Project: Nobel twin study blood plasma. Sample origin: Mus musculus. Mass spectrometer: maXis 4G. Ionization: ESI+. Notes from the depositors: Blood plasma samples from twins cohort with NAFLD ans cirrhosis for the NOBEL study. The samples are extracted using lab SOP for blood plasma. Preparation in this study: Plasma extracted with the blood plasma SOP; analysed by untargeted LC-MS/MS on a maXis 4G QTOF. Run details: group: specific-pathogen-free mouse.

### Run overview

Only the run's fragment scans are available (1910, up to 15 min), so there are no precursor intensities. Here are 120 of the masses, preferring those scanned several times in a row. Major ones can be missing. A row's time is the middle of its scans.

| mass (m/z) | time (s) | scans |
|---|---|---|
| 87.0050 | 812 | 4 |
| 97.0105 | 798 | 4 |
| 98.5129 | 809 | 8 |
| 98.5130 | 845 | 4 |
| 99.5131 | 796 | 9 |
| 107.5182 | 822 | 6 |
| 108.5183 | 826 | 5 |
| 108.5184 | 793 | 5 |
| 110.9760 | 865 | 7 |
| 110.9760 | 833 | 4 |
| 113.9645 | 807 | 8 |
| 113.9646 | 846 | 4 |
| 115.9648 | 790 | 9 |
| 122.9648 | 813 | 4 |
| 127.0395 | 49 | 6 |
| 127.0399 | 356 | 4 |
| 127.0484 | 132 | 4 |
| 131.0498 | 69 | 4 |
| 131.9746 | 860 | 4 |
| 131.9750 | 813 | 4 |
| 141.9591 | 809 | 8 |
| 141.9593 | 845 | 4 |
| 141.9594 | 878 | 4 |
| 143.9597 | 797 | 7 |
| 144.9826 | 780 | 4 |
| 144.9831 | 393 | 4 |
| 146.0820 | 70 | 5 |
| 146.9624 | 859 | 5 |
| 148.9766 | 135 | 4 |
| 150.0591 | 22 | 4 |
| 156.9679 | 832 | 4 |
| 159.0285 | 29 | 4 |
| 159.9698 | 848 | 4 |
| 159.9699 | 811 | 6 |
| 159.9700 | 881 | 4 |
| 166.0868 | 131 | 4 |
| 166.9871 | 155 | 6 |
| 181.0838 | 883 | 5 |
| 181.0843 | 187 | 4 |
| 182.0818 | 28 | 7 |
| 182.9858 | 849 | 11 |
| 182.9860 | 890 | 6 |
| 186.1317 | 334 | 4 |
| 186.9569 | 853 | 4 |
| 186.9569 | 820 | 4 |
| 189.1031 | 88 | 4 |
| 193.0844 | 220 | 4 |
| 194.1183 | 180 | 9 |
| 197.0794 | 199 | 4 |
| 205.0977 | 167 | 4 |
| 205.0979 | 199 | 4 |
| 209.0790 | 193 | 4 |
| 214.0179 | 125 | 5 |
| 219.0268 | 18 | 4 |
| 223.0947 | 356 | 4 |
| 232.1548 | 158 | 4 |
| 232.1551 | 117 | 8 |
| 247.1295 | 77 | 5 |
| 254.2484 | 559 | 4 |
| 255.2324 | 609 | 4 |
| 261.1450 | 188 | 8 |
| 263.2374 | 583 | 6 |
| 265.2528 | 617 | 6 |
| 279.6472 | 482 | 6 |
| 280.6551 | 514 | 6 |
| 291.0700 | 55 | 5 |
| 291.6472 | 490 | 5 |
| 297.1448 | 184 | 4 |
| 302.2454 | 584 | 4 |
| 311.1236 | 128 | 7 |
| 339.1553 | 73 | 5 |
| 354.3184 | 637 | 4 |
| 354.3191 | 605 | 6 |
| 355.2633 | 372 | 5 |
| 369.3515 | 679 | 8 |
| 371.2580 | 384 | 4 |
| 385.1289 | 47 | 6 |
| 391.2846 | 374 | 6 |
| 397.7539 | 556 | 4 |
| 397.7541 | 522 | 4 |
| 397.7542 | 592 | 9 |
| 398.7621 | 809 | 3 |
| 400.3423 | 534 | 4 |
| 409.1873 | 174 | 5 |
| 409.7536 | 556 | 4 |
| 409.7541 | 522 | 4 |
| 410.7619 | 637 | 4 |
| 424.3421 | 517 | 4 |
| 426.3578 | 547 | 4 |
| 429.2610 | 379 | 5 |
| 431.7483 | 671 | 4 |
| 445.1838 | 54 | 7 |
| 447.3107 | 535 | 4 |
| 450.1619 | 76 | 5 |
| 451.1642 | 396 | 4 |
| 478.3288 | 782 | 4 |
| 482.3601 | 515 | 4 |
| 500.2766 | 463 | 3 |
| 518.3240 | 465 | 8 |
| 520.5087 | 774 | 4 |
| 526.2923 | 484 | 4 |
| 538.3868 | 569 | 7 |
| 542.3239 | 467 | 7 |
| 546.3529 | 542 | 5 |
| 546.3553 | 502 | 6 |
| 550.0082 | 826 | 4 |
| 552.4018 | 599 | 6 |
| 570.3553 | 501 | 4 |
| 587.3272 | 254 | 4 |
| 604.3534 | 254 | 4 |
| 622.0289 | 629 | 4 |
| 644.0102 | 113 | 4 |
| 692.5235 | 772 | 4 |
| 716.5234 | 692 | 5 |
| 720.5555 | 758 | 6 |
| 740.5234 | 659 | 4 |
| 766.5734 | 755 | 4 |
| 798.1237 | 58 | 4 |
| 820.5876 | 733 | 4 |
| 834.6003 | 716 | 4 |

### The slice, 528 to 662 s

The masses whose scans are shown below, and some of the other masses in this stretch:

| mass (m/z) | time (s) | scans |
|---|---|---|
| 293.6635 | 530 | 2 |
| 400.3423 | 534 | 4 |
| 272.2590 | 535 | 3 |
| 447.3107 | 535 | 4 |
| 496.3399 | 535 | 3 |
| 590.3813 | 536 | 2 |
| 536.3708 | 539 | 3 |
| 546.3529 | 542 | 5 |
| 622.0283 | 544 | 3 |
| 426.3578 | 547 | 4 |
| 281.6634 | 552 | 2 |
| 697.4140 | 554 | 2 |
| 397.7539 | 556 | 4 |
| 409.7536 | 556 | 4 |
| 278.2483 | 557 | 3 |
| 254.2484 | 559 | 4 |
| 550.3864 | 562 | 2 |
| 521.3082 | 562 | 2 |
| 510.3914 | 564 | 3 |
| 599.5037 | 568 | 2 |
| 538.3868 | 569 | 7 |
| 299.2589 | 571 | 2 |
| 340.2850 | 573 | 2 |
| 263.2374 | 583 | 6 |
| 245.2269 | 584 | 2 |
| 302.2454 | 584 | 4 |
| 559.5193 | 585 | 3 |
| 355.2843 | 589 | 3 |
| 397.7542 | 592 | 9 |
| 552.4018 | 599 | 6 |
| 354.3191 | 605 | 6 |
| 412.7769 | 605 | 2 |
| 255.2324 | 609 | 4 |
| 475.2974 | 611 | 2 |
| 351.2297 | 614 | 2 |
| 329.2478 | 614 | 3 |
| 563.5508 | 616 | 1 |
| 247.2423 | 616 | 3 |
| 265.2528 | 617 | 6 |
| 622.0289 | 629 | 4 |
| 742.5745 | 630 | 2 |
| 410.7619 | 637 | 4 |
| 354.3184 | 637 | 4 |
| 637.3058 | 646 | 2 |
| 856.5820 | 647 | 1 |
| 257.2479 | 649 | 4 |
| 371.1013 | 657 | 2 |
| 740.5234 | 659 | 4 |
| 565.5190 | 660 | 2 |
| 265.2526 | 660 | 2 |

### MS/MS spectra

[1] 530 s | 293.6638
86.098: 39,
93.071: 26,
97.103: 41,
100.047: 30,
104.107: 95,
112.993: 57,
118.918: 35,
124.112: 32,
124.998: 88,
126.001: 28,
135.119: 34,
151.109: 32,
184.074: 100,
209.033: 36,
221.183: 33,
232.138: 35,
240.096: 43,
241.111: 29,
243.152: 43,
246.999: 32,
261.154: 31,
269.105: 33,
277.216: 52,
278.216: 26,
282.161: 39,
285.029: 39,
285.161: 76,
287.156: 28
Formula: undetermined. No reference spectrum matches.

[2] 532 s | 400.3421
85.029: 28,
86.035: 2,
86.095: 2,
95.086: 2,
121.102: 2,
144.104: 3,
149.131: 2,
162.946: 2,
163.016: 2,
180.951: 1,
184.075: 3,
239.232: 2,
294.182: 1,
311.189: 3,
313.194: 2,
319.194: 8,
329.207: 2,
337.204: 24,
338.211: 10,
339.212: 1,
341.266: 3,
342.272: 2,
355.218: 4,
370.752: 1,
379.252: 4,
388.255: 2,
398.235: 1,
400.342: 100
Composition C23H46NO4+; not identified further.

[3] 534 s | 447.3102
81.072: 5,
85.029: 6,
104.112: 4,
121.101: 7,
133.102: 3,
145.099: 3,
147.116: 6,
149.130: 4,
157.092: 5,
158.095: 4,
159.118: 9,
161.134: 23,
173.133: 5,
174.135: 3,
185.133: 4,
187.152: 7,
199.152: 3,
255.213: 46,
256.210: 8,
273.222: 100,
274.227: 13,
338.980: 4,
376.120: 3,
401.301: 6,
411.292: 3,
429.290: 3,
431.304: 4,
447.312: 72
Ion C27H43O5+, likely [M+H]+ of C27H42O5; structure open.
Peak assignments:
447.312 precursor
273.222 C19H29O+
255.213 C19H27+
185.133 C14H17+
173.133 C13H17+
159.118 C12H15+
121.101 C9H13+
85.029 C4H5O2+

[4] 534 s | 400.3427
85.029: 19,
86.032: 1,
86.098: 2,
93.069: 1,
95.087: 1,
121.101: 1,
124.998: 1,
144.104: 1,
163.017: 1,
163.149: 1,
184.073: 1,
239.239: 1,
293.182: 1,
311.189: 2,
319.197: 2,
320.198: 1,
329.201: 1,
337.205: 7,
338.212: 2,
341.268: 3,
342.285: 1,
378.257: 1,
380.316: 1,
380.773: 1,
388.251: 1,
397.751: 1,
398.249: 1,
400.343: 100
Composition C23H46NO4+; not identified further. Class: Fatty Acyls. A better scan would help confirm this.
Peak assignments:
400.343 precursor
239.239 C16H31O+
85.029 C4H5O2+

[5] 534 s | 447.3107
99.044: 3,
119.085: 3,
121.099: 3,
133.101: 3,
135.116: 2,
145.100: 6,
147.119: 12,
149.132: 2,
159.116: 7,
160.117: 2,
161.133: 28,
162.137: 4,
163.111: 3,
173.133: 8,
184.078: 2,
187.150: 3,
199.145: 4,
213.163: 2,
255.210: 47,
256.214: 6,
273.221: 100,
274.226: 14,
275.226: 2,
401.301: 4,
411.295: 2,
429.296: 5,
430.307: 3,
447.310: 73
Best ion formula, uncertain: C27H43O5+. A better scan would help confirm this.

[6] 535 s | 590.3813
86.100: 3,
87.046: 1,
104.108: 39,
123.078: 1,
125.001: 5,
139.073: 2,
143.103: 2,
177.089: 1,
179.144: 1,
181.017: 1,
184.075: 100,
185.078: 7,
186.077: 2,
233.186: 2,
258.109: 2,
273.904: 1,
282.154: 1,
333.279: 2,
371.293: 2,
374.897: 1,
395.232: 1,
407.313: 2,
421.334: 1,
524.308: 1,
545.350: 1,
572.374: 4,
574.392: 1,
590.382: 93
Ion C30H57NO8P+, likely [M+H]+ of C30H56NO8P; structure open. Class: Glycerophospholipids.
Chance of each structure for C30H56NO8P [M+H]+:
CCCCCc1oc(CCCCCCCCCCC(=O)OCC(O)COP(=O)([O-])OCC[N+](C)(C)C)c(C)c1C (in silico), p=0.13
CCCCCc1oc(CCCCCCCCCCC(=O)OC(CO)COP(=O)([O-])OCC[N+](C)(C)C)c(C)c1C (in silico), p=0.07
other, p=0.80
Peak assignments:
590.382 precursor
572.374 C30H55NO7P+
184.075 C5H15NO4P+
125.001 C2H6O4P+
104.108 C5H14NO+

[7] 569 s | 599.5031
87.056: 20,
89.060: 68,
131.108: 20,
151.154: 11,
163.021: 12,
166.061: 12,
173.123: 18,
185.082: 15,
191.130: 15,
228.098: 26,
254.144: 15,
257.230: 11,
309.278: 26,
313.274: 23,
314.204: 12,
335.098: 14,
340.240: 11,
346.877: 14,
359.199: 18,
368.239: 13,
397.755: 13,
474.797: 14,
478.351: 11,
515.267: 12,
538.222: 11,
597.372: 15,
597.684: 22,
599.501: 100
By mass alone: 89.060 C4H9O2+, 87.056 C3H7N2O+. Formula: undetermined. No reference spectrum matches.

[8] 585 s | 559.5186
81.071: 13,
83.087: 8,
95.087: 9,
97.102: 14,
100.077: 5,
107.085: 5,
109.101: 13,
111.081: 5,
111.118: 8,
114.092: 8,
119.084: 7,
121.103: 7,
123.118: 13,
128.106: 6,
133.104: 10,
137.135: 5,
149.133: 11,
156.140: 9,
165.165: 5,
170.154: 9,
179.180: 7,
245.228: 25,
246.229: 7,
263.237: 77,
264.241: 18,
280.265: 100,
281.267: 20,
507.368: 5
Composition C36H67N2O2+; not identified further.
Peak assignments:
280.265 C18H34NO+
263.237 C18H31O+
245.228 C18H29+
179.180 C13H23+
165.165 C12H21+
156.140 C9H18NO+
149.133 C11H17+
123.118 C9H15+
114.092 C6H12NO+
111.118 C8H15+
111.081 C7H11O+
109.101 C8H13+
107.085 C8H11+
100.077 C5H10NO+
97.102 C7H13+
95.087 C7H11+

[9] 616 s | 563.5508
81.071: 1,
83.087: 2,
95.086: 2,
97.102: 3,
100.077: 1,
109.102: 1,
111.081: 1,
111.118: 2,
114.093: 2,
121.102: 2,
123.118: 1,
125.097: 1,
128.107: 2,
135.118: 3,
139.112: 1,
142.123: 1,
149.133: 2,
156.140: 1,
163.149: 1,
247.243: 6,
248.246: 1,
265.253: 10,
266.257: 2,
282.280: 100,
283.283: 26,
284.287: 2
Composition C36H71N2O2+; not identified further.
Peak assignments:
282.280 C18H36NO+
265.253 C18H33O+
247.243 C18H31+

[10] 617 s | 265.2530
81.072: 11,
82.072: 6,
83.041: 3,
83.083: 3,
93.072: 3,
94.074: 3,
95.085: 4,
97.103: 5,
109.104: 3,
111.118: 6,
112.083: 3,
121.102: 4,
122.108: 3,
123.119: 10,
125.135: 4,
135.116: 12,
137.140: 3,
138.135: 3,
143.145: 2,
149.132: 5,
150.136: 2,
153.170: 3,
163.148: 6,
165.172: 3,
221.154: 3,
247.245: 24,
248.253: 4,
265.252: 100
Composition C18H33O+; not identified further.

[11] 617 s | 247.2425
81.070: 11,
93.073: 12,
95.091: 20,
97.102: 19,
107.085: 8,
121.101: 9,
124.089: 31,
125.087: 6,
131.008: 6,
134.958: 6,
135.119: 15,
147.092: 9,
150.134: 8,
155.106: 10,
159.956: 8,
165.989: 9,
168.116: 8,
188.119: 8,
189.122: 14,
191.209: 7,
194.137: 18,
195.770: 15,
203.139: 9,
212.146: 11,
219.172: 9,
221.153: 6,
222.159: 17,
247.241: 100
By mass alone: 121.101 C9H13+, 97.102 C7H13+, 81.070 C6H9+. Formula: undetermined. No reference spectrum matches.

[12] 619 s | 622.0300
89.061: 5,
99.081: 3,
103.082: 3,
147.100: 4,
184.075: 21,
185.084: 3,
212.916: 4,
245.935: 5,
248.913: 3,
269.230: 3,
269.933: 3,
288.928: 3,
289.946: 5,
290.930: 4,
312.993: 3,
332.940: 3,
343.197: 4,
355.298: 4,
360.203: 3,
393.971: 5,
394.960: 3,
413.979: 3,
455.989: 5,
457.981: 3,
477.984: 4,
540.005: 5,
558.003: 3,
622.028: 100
By mass alone: 99.081 C6H11O+. Formula: undetermined. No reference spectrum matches.

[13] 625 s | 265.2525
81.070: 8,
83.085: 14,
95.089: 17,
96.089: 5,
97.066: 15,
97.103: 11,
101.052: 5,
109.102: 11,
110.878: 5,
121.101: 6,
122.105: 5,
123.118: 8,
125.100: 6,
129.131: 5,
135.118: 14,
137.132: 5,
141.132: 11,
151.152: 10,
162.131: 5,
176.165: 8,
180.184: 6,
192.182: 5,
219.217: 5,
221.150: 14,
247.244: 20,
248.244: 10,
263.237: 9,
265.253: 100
Composition C18H33O+; not identified further.

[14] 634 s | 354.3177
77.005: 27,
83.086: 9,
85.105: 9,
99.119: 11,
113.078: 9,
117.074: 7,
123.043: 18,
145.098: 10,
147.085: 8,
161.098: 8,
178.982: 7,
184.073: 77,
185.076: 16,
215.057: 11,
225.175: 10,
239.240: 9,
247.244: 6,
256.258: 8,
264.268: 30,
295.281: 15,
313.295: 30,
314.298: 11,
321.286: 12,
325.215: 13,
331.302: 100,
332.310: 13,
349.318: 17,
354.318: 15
By mass alone: 145.098 C6H13N2O2+, 83.086 C6H11+. Formula: undetermined. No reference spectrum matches.

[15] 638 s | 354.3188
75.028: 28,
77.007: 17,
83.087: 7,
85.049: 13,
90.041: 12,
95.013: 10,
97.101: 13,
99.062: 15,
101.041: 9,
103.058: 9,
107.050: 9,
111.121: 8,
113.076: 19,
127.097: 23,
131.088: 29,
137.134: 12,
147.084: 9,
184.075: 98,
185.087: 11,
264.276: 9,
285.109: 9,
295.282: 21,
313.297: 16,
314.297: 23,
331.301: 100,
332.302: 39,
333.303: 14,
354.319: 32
By mass alone: 97.101 C7H13+, 95.013 C5H3O2+. Formula: undetermined. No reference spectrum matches.

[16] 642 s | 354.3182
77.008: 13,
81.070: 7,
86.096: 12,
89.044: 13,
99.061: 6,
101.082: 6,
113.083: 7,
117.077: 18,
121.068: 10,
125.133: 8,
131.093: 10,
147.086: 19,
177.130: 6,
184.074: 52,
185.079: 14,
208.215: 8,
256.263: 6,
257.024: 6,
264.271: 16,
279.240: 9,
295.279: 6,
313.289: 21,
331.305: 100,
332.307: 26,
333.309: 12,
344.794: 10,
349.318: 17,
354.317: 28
By mass alone: 125.133 C9H17+, 113.083 C4H9N4+, 81.070 C6H9+. Formula: undetermined. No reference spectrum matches.

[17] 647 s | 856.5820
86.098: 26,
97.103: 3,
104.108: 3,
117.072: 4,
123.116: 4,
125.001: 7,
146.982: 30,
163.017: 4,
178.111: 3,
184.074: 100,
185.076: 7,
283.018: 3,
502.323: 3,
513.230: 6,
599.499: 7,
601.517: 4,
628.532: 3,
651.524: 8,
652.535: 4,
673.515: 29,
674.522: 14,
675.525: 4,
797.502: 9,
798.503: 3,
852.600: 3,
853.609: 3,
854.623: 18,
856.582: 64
Best ion formula, uncertain: C48H84NNaO8P+. Another ion of the same compound would help confirm this.
Peak assignments:
856.582 precursor
146.982 C2H5NaO4P+

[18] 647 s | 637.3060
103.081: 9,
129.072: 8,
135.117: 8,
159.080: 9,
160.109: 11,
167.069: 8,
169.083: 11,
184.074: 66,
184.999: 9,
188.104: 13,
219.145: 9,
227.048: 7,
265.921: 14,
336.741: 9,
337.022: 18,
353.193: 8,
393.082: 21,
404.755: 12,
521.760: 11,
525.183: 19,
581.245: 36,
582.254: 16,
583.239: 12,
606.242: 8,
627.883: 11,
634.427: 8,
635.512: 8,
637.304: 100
Neutral losses: C4H8 to 581.245. By mass alone: 135.117 C10H15+. Formula: undetermined. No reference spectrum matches.

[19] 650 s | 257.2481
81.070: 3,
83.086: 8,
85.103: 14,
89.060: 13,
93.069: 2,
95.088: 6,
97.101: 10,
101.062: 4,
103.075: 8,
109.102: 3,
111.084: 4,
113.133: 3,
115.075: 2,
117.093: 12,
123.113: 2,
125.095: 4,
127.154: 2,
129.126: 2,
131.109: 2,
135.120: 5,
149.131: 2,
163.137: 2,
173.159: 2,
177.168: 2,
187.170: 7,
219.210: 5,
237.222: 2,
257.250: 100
Composition C16H33O2+; not identified further.

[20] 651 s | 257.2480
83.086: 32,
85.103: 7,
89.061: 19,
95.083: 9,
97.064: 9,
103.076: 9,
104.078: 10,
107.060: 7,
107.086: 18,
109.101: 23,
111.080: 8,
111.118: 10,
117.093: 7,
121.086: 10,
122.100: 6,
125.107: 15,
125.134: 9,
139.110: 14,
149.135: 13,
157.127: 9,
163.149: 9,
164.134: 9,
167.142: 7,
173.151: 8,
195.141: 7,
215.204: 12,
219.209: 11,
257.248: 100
Composition C16H33O2+; not identified further.

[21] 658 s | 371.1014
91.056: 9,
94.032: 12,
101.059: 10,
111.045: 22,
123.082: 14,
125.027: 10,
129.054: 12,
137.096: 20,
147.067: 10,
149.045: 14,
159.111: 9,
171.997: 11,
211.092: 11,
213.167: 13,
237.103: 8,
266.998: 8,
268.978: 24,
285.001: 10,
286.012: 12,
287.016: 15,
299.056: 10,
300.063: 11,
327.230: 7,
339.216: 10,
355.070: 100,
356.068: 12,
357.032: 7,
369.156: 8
Reads as siloxane background ion. A better scan would help confirm this.

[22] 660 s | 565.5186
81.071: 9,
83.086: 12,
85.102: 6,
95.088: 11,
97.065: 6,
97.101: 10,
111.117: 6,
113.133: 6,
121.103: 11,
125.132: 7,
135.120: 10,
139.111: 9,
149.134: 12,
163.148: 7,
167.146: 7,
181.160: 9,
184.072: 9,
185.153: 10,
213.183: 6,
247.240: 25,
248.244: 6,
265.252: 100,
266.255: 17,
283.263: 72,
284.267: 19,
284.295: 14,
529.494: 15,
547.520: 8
Best ion formula, uncertain: C36H69O4+. A better scan would help confirm this.

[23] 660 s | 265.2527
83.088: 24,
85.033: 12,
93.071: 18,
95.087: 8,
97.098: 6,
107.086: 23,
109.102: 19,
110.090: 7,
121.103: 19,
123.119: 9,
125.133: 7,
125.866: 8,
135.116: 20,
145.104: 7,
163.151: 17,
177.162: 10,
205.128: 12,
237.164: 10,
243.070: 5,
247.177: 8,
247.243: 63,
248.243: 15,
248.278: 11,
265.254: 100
Composition C18H33O+; not identified further.

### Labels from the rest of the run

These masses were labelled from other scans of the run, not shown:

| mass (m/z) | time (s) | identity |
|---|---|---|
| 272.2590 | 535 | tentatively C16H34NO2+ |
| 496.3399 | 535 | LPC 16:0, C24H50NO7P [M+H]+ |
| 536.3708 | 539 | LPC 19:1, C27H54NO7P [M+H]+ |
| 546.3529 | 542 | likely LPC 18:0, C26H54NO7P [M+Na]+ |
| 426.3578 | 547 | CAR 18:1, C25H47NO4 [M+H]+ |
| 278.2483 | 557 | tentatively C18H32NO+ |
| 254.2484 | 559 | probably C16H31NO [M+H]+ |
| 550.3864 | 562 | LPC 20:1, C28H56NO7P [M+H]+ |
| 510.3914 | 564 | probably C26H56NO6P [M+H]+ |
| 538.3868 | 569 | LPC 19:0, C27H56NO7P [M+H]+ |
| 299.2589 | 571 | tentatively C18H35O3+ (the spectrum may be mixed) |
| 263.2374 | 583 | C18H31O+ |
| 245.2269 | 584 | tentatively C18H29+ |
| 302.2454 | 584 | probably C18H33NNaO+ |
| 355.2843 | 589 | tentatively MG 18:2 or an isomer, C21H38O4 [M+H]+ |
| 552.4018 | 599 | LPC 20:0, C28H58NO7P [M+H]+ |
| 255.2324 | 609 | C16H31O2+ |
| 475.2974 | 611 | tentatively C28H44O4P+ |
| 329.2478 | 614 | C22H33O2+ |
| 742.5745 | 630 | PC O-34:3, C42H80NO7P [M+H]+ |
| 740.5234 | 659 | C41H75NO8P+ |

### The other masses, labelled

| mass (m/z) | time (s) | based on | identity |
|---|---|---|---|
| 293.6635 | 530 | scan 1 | unassigned |
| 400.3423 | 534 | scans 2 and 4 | probably C23H46NO4+ |
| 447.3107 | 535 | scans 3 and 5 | probably C27H42O5 [M+H]+ |
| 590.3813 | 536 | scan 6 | probably C30H56NO8P [M+H]+ |
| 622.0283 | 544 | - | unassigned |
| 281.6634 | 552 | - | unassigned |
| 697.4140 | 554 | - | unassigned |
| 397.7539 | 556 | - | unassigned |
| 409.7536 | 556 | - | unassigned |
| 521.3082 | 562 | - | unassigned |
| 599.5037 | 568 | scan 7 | unassigned |
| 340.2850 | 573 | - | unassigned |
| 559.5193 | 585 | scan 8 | C36H67N2O2+ |
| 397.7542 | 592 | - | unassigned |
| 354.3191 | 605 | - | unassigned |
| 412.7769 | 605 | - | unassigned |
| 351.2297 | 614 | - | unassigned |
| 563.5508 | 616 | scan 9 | C36H71N2O2+ |
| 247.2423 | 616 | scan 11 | unassigned |
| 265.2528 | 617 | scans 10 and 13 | probably C18H33O+ |
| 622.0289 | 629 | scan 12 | unassigned |
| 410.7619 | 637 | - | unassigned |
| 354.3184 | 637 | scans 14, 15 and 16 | unassigned |
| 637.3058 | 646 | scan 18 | unassigned |
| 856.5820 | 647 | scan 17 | tentatively C48H84NNaO8P+ |
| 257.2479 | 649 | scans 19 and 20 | probably C16H33O2+ |
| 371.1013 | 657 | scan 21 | probably a siloxane background ion |
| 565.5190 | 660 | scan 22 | tentatively C36H69O4+ |
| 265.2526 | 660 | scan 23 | probably C18H33O+ |